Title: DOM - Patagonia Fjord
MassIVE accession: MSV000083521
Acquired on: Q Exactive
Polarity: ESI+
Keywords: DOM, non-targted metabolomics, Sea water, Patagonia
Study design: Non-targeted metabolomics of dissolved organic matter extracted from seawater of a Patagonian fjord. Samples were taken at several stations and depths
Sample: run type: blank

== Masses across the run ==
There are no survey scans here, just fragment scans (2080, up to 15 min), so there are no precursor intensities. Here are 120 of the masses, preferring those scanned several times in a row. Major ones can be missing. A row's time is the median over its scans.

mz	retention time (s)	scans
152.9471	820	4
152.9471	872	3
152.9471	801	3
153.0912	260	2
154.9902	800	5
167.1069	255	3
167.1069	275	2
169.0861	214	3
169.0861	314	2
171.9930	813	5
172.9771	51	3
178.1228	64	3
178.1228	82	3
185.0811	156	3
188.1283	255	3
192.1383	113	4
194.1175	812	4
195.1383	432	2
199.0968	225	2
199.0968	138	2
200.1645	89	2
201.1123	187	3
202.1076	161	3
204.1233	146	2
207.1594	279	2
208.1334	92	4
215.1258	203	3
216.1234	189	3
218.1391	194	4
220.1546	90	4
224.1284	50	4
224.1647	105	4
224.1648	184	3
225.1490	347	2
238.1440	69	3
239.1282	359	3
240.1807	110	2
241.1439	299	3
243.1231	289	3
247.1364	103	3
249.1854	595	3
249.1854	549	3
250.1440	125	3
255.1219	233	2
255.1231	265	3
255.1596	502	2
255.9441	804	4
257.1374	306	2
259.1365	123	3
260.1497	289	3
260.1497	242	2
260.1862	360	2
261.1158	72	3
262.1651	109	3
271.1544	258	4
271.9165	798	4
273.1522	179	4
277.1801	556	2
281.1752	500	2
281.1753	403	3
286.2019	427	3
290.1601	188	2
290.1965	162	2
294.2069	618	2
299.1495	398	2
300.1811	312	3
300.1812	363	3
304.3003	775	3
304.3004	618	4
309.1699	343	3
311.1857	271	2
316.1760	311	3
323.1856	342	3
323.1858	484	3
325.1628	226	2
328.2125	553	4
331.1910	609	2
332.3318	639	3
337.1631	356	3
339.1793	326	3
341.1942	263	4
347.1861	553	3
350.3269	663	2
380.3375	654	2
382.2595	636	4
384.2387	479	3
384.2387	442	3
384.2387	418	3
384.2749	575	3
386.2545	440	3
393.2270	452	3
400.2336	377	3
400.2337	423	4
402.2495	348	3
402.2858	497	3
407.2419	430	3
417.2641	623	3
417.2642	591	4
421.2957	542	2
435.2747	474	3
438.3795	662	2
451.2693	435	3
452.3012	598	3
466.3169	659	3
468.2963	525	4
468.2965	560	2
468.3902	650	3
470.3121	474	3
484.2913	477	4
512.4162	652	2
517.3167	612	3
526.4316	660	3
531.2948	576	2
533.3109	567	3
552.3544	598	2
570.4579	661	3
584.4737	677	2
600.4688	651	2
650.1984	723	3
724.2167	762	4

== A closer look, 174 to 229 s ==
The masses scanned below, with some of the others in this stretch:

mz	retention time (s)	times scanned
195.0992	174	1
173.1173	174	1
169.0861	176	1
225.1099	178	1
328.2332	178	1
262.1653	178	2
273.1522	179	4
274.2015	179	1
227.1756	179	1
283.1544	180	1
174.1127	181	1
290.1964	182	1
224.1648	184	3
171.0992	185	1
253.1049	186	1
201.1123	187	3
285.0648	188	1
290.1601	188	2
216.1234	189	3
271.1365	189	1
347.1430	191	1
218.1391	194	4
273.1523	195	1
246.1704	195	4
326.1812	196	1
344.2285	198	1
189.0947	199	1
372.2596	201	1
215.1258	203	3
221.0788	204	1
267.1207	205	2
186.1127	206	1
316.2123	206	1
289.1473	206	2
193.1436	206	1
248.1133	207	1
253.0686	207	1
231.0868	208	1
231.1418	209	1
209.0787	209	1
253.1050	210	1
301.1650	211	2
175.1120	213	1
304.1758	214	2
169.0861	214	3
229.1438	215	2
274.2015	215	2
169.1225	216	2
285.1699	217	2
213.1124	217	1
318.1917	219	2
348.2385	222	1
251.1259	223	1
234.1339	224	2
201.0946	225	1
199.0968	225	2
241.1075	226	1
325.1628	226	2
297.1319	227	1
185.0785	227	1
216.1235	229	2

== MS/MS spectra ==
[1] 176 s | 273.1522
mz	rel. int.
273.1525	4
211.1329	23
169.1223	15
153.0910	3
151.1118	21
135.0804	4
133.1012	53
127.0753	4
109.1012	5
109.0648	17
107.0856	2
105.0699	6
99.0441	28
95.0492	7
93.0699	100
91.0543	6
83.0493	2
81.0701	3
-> Best ion formula, uncertain: C14H25O3S+. (p = 0.76).
Peaks: m/z 91.0543 C7H7+ | m/z 93.0699 C7H9+ | m/z 95.0492 C6H7O+ | m/z 99.0441 C5H7O2+ | m/z 105.0699 C8H9+ | m/z 109.0648 C7H9O+ | m/z 109.1012 C8H13+ | m/z 151.1118 C10H15O+ | m/z 169.1223 C10H17O2+ | m/z 211.1329 C12H19O3+ | m/z 273.1525 precursor

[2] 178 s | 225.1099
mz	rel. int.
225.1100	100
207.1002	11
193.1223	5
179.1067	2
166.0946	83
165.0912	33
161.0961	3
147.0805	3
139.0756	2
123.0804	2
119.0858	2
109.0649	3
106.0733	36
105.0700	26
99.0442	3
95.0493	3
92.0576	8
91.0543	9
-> Best ion formula, uncertain: C10H18NaO4+. This scan alone may not settle the call.

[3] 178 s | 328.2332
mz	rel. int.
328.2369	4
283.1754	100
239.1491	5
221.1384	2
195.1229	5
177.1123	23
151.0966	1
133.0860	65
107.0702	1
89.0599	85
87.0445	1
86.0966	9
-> [M+NH4]+ of C14H30O7; best candidate, uncertain: CCOCCOCCOCCOCCOCCOCCO. (p = 0.63). Likely class: Organooxygen compounds.
Possible structures for C14H30O7 [M+NH4]+ (probability): CCOCCOCCOCCOCCOCCOCCO, p=0.63 | other, p=0.37
Peaks: m/z 89.0599 C4H9O2+ | m/z 177.1123 C8H17O4+ | m/z 195.1229 C8H19O5+ | m/z 239.1491 C10H23O6+ | m/z 283.1754 C12H27O7+ | m/z 328.2369 precursor

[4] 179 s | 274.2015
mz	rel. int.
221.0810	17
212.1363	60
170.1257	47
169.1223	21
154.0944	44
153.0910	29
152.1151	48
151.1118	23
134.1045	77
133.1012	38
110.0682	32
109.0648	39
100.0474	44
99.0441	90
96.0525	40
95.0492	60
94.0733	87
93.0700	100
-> Best ion formula, uncertain: C14H28NO4+. Some main peaks are unassigned, so the spectrum may be mixed.

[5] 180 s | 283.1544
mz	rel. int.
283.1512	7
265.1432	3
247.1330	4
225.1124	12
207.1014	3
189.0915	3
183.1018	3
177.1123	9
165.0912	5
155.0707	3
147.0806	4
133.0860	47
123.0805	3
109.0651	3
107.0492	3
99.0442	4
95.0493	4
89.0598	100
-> The ion is C15H23O5+. This scan alone may not settle the call. (p = 0.93).
Peaks: m/z 89.0598 C4H9O2+ | m/z 99.0442 C5H7O2+ | m/z 177.1123 C8H17O4+ | m/z 225.1124 C12H17O4+ | m/z 247.1330 C15H19O3+ | m/z 283.1512 precursor

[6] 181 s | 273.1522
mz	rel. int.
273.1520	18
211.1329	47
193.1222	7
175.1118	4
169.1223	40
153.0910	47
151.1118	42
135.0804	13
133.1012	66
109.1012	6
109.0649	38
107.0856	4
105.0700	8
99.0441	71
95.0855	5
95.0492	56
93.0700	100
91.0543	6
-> Best ion formula, uncertain: C14H25O3S+. (p = 0.76).
Peaks: m/z 91.0543 C7H7+ | m/z 93.0700 C7H9+ | m/z 95.0492 C6H7O+ | m/z 95.0855 C7H11+ | m/z 99.0441 C5H7O2+ | m/z 105.0700 C8H9+ | m/z 107.0856 C8H11+ | m/z 109.0649 C7H9O+ | m/z 109.1012 C8H13+ | m/z 151.1118 C10H15O+ | m/z 153.0910 C9H13O2+ | m/z 169.1223 C10H17O2+ | m/z 175.1118 C12H15O+ | m/z 193.1222 C12H17O2+ | m/z 211.1329 C12H19O3+ | m/z 273.1520 precursor

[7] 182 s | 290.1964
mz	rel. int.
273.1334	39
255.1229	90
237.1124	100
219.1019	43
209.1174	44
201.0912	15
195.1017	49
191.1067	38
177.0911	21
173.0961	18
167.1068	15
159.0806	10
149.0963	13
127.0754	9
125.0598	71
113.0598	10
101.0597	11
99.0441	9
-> Low-mass fragments fit 113.0598 C6H9O2+, 101.0597 C5H9O2+, 99.0441 C5H7O2+. No formula scored well. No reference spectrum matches.

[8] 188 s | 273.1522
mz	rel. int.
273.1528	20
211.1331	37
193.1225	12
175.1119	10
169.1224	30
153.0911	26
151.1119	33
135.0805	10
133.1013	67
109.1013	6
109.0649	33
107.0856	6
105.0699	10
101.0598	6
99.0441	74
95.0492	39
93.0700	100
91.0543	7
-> Best ion formula, uncertain: C14H25O3S+. (p = 0.76).
Peaks: m/z 91.0543 C7H7+ | m/z 93.0700 C7H9+ | m/z 95.0492 C6H7O+ | m/z 99.0441 C5H7O2+ | m/z 101.0598 C5H9O2+ | m/z 105.0699 C8H9+ | m/z 107.0856 C8H11+ | m/z 109.0649 C7H9O+ | m/z 109.1013 C8H13+ | m/z 151.1119 C10H15O+ | m/z 153.0911 C9H13O2+ | m/z 169.1224 C10H17O2+ | m/z 175.1119 C12H15O+ | m/z 193.1225 C12H17O2+ | m/z 211.1331 C12H19O3+ | m/z 273.1528 precursor

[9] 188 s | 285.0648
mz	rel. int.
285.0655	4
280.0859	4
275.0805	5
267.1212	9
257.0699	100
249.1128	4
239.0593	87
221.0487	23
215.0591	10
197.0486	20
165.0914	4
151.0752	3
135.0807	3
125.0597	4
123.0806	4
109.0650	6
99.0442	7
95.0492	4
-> Reads as metal adduct ion. (p = 0.76)

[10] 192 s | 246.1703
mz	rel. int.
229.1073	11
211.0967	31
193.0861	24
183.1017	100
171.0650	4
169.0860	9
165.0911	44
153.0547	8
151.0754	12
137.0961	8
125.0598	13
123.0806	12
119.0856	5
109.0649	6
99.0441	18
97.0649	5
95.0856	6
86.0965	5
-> Likely formula C12H20O4 ([M+NH4]+, ion C12H24NO4+). (p = 0.88).
Peaks: m/z 95.0856 C7H11+ | m/z 97.0649 C6H9O+ | m/z 99.0441 C5H7O2+ | m/z 109.0649 C7H9O+ | m/z 119.0856 C9H11+ | m/z 125.0598 C7H9O2+ | m/z 137.0961 C9H13O+ | m/z 151.0754 C9H11O2+ | m/z 169.0860 C9H13O3+ | m/z 183.1017 C10H15O3+

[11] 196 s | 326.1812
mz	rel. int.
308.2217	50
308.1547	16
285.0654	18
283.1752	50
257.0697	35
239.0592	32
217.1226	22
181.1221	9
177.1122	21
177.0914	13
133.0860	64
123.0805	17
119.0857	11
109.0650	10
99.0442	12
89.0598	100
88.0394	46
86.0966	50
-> [M+H]+ of C13H27NO8; best candidate, uncertain: NC(=O)OCCOCCOCCOCCOCCOCCO. This scan alone may not settle the call. (p = 0.65).
Possible structures for C13H27NO8 [M+H]+ (probability): NC(=O)OCCOCCOCCOCCOCCOCCO, p=0.65 | other, p=0.35
Peaks: m/z 86.0966 C5H12N+ | m/z 88.0394 C3H6NO2+ | m/z 89.0598 C4H9O2+ | m/z 99.0442 C5H7O2+ | m/z 109.0650 C7H9O+ | m/z 119.0857 C9H11+ | m/z 177.0914 C11H13O2+ | m/z 177.1122 C8H17O4+ | m/z 181.1221 C11H17O2+ | m/z 283.1752 C12H27O7+

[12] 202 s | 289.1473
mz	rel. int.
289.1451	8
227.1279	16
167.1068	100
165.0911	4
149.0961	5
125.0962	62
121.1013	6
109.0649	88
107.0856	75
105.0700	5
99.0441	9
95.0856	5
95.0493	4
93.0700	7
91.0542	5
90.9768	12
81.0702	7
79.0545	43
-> Ranked ion formulas (unconfirmed): C14H25O4S+, score 0.88. The first would be C14H24O4S as [M+H]+. Assuming C14H25O4S+: fragments: 227.1279 C12H19O4+, 167.1068 C10H15O2+, 109.0649 C7H9O+, 107.0856 C8H11+, 105.0700 C8H9+, 99.0441 C5H7O2+, 95.0856 C7H11+, 95.0493 C6H7O+, 93.0700 C7H9+, 91.0542 C7H7+, 81.0702 C6H9+, 79.0545 C6H7+. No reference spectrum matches.

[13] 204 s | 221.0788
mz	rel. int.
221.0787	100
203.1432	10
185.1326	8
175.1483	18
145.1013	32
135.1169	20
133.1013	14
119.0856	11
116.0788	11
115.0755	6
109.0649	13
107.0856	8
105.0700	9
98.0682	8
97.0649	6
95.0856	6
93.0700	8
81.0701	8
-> Best ion formula, uncertain: C10H14NaO4+. Another ion of the same compound would help confirm this.

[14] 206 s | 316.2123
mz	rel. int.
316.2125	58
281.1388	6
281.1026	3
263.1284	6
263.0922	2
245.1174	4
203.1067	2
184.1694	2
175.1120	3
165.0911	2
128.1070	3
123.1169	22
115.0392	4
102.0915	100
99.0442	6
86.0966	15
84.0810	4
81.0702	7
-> Likely formula C16H29NO5 ([M+H]+, ion C16H30NO5+). (p = 0.85).
Peaks: m/z 81.0702 C6H9+ | m/z 84.0810 C5H10N+ | m/z 86.0966 C5H12N+ | m/z 99.0442 C5H7O2+ | m/z 102.0915 C5H12NO+ | m/z 115.0392 C5H7O3+ | m/z 123.1169 C9H15+ | m/z 316.2125 precursor

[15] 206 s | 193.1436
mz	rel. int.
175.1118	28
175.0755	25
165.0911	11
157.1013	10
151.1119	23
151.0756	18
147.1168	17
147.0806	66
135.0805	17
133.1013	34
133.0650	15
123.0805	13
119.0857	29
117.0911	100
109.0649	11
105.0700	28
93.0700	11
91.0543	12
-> Likely formula C9H20O4 ([M+H]+, ion C9H21O4+).

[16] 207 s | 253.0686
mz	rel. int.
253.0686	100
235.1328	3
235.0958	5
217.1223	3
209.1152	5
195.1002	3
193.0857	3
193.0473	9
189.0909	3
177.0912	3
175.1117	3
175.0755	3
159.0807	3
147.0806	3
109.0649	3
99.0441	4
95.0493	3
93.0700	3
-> Losses from the precursor: C2H4O2 to 193.0473. Low-mass fragments fit 109.0649 C7H9O+, 99.0441 C5H7O2+, 95.0493 C6H7O+, 93.0700 C7H9+. No formula scored well. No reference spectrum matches.

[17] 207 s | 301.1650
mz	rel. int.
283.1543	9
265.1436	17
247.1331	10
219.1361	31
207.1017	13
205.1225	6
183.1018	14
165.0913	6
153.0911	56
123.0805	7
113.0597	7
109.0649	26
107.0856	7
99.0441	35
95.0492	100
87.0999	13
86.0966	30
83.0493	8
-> Losses from the precursor: 2 H2O to 265.1436. Low-mass fragments fit 153.0911 C9H13O2+, 113.0597 C6H9O2+, 109.0649 C7H9O+, 107.0856 C8H11+, 99.0441 C5H7O2+, 95.0492 C6H7O+, 86.0966 C5H12N+, 83.0493 C5H7O+. No formula scored well. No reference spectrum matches.

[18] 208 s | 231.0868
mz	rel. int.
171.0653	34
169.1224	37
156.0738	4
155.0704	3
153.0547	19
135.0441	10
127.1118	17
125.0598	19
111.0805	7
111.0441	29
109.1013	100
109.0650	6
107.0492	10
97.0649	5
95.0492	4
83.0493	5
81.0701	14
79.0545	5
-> Best ion formula, uncertain: C10H15O6+. (p = 0.87).
Possible structures for C10H14O6 [M+H]+ (probability): Protulactone A, CC(=O)OC(C)C1OC2CC(=O)OC2C1O, p=0.18 | CC(=O)OC1CC2COC(O2)C1(O)C(C)=O, p=0.12 | 4-acetyloxy-4-[(2R)-5-oxooxolan-2-yl]butanoic acid, CC(=O)OC(CCC(=O)O)C1CCC(=O)O1, p=0.06 | other, p=0.64
Peaks: m/z 79.0545 C6H7+ | m/z 81.0701 C6H9+ | m/z 83.0493 C5H7O+ | m/z 97.0649 C6H9O+ | m/z 107.0492 C7H7O+ | m/z 109.0650 C7H9O+ | m/z 109.1013 C8H13+ | m/z 111.0441 C6H7O2+ | m/z 111.0805 C7H11O+ | m/z 125.0598 C7H9O2+ | m/z 135.0441 C8H7O2+ | m/z 153.0547 C8H9O3+ | m/z 171.0653 C8H11O4+

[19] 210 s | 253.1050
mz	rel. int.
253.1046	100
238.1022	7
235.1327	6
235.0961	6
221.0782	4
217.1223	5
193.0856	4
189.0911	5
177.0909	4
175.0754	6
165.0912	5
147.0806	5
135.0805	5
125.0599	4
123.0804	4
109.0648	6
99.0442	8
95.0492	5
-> Likely formula C11H18O5 ([M+Na]+, ion C11H18NaO5+). Another ion of the same compound would help confirm this. (p = 0.73).
Peaks: m/z 95.0492 C6H7O+ | m/z 99.0442 C5H7O2+ | m/z 109.0648 C7H9O+ | m/z 125.0599 C7H9O2+ | m/z 147.0806 C10H11O+ | m/z 175.0754 C11H11O2+ | m/z 177.0909 C11H13O2+ | m/z 193.0856 C11H13O3+ | m/z 221.0782 C10H14NaO4+ | m/z 253.1046 precursor

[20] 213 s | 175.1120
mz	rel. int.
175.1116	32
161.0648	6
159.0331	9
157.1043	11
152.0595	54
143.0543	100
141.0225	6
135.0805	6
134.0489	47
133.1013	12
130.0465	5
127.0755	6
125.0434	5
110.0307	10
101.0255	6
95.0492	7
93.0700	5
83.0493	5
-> The ion is C12H15O+. Another ion of the same compound would help confirm this. Some main peaks are unassigned, so the spectrum may be mixed.

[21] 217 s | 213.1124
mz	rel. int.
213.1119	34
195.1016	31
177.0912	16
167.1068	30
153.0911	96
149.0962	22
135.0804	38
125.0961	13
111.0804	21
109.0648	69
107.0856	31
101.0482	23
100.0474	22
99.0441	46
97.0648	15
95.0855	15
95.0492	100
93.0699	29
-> The ion is C11H17O4+. This scan alone may not settle the call. (p = 0.97).
Peaks: m/z 93.0699 C7H9+ | m/z 95.0492 C6H7O+ | m/z 95.0855 C7H11+ | m/z 97.0648 C6H9O+ | m/z 99.0441 C5H7O2+ | m/z 107.0856 C8H11+ | m/z 109.0648 C7H9O+ | m/z 111.0804 C7H11O+ | m/z 153.0911 C9H13O2+ | m/z 167.1068 C10H15O2+ | m/z 177.0912 C11H13O2+ | m/z 195.1016 C11H15O3+ | m/z 213.1119 precursor

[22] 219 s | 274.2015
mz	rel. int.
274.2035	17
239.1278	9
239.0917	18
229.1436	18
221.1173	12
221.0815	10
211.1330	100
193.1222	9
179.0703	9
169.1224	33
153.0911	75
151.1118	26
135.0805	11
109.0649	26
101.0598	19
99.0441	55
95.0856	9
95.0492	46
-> The ion is C14H28NO4+. This scan alone may not settle the call. (p = 0.92).
Peaks: m/z 95.0492 C6H7O+ | m/z 95.0856 C7H11+ | m/z 99.0441 C5H7O2+ | m/z 101.0598 C5H9O2+ | m/z 109.0649 C7H9O+ | m/z 169.1224 C10H17O2+ | m/z 193.1222 C12H17O2+ | m/z 211.1330 C12H19O3+ | m/z 229.1436 C12H21O4+ | m/z 274.2035 precursor

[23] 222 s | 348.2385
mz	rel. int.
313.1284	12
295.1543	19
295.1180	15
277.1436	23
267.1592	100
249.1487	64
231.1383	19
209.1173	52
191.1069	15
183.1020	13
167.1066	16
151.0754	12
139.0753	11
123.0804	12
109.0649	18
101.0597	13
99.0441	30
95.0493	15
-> Best ion formula, uncertain: C17H34NO6+. (p = 0.65).
Peaks: m/z 95.0493 C6H7O+ | m/z 99.0441 C5H7O2+ | m/z 101.0597 C5H9O2+ | m/z 109.0649 C7H9O+ | m/z 139.0753 C8H11O2+ | m/z 151.0754 C9H11O2+ | m/z 167.1066 C10H15O2+ | m/z 183.1020 C10H15O3+ | m/z 191.1069 C12H15O2+ | m/z 231.1383 C15H19O2+ | m/z 249.1487 C15H21O3+ | m/z 267.1592 C15H23O4+

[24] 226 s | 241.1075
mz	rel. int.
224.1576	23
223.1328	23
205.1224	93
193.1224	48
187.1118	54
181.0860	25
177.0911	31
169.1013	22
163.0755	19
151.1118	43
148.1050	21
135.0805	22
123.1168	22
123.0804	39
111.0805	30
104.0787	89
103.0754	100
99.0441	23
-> Likely formula C12H16O5 ([M+H]+, ion C12H17O5+). (p = 0.87).
Peaks: m/z 99.0441 C5H7O2+ | m/z 103.0754 C5H11O2+ | m/z 111.0805 C7H11O+ | m/z 123.1168 C9H15+ | m/z 151.1118 C10H15O+ | m/z 163.0755 C10H11O2+ | m/z 177.0911 C11H13O2+ | m/z 181.0860 C10H13O3+

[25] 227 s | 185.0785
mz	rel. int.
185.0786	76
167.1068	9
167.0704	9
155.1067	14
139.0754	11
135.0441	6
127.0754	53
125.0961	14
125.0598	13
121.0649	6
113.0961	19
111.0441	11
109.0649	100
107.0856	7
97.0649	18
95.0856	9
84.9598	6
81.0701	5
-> Low-mass fragments fit 113.0961 C7H13O+, 111.0441 C6H7O2+. Ranked ion formulas (unconfirmed): C7H14NaO4+, score 0.08. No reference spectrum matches.

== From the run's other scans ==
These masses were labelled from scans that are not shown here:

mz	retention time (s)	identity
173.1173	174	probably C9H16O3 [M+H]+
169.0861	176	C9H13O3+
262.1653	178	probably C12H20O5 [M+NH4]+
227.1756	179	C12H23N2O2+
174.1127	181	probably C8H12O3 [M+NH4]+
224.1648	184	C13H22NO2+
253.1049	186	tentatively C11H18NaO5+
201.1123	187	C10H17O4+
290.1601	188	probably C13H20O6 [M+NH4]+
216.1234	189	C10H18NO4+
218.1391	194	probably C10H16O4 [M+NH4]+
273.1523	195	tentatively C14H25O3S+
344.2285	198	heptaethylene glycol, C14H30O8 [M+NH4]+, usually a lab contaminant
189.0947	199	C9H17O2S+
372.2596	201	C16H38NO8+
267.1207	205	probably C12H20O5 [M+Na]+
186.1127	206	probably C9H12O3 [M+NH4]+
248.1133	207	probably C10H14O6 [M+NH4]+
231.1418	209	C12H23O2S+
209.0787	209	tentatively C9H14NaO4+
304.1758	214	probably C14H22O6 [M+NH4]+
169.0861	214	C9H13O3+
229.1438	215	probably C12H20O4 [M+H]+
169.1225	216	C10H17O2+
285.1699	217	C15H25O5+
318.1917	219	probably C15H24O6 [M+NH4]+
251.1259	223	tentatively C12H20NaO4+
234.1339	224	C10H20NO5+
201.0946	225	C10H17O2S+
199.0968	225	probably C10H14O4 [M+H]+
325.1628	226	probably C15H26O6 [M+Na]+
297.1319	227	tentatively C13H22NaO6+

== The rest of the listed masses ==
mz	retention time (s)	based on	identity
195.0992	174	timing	probably [M+Na]+ of the molecule that gives 173.1173 (C9H16O3)
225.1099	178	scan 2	tentatively C10H18NaO4+
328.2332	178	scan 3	tentatively CCOCCOCCOCCOCCOCCOCCO, C14H30O7 [M+NH4]+, usually a lab contaminant
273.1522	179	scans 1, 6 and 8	tentatively C14H25O3S+
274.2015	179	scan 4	tentatively C14H28NO4+ (the spectrum may be mixed)
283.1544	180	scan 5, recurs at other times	probably C15H23O5+ (perhaps background, or a peak's tail)
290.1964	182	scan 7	unlabelled
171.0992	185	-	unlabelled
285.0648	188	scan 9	probably a metal adduct ion
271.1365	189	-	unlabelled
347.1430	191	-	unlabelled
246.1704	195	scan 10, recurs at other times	probably C12H20O4 [M+NH4]+ (perhaps background, or a peak's tail)
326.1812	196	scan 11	tentatively NC(=O)OCCOCCOCCOCCOCCOCCO, C13H27NO8 [M+H]+, usually a lab contaminant
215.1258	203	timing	probably [M+Na]+ of the molecule that gives 193.1436 (C9H20O4)
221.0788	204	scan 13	tentatively C10H14NaO4+
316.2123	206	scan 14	probably C16H29NO5 [M+H]+
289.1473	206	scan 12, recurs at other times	unlabelled (perhaps background, or a peak's tail)
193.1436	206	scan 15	probably C9H20O4 [M+H]+
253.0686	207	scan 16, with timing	probably [M+Na]+ of the molecule that gives 248.1133 (C10H14O6)
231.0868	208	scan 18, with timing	probably [M+H]+ of the molecule that gives 248.1133 (C10H14O6)
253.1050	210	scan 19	probably C11H18O5 [M+Na]+
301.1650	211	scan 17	unlabelled
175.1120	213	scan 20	probably C12H15O+ (the spectrum may be mixed)
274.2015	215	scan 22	probably C14H28NO4+
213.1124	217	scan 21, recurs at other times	probably C11H17O4+ (perhaps background, or a peak's tail)
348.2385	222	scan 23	tentatively C17H34NO6+
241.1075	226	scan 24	probably C12H16O5 [M+H]+
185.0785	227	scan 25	unlabelled
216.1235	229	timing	probably [M+NH4]+ of the molecule that gives 199.0968 (C10H14O4)

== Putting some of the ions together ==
- At 174 s, 2 masses probably come from one molecule, C9H16O3: 173.1173 [M+H]+ and 195.0992 [M+Na]+.
- At 206 s, 2 masses probably come from one molecule, C9H20O4: 193.1436 [M+H]+ and 215.1258 [M+Na]+.
- At 207 s, 3 masses probably come from one molecule, C10H14O6: 248.1133 [M+NH4]+, 231.0868 [M+H]+ and 253.0686 [M+Na]+.
- At 225 s, 2 masses probably come from one molecule, C10H14O4: 199.0968 [M+H]+ and 216.1235 [M+NH4]+.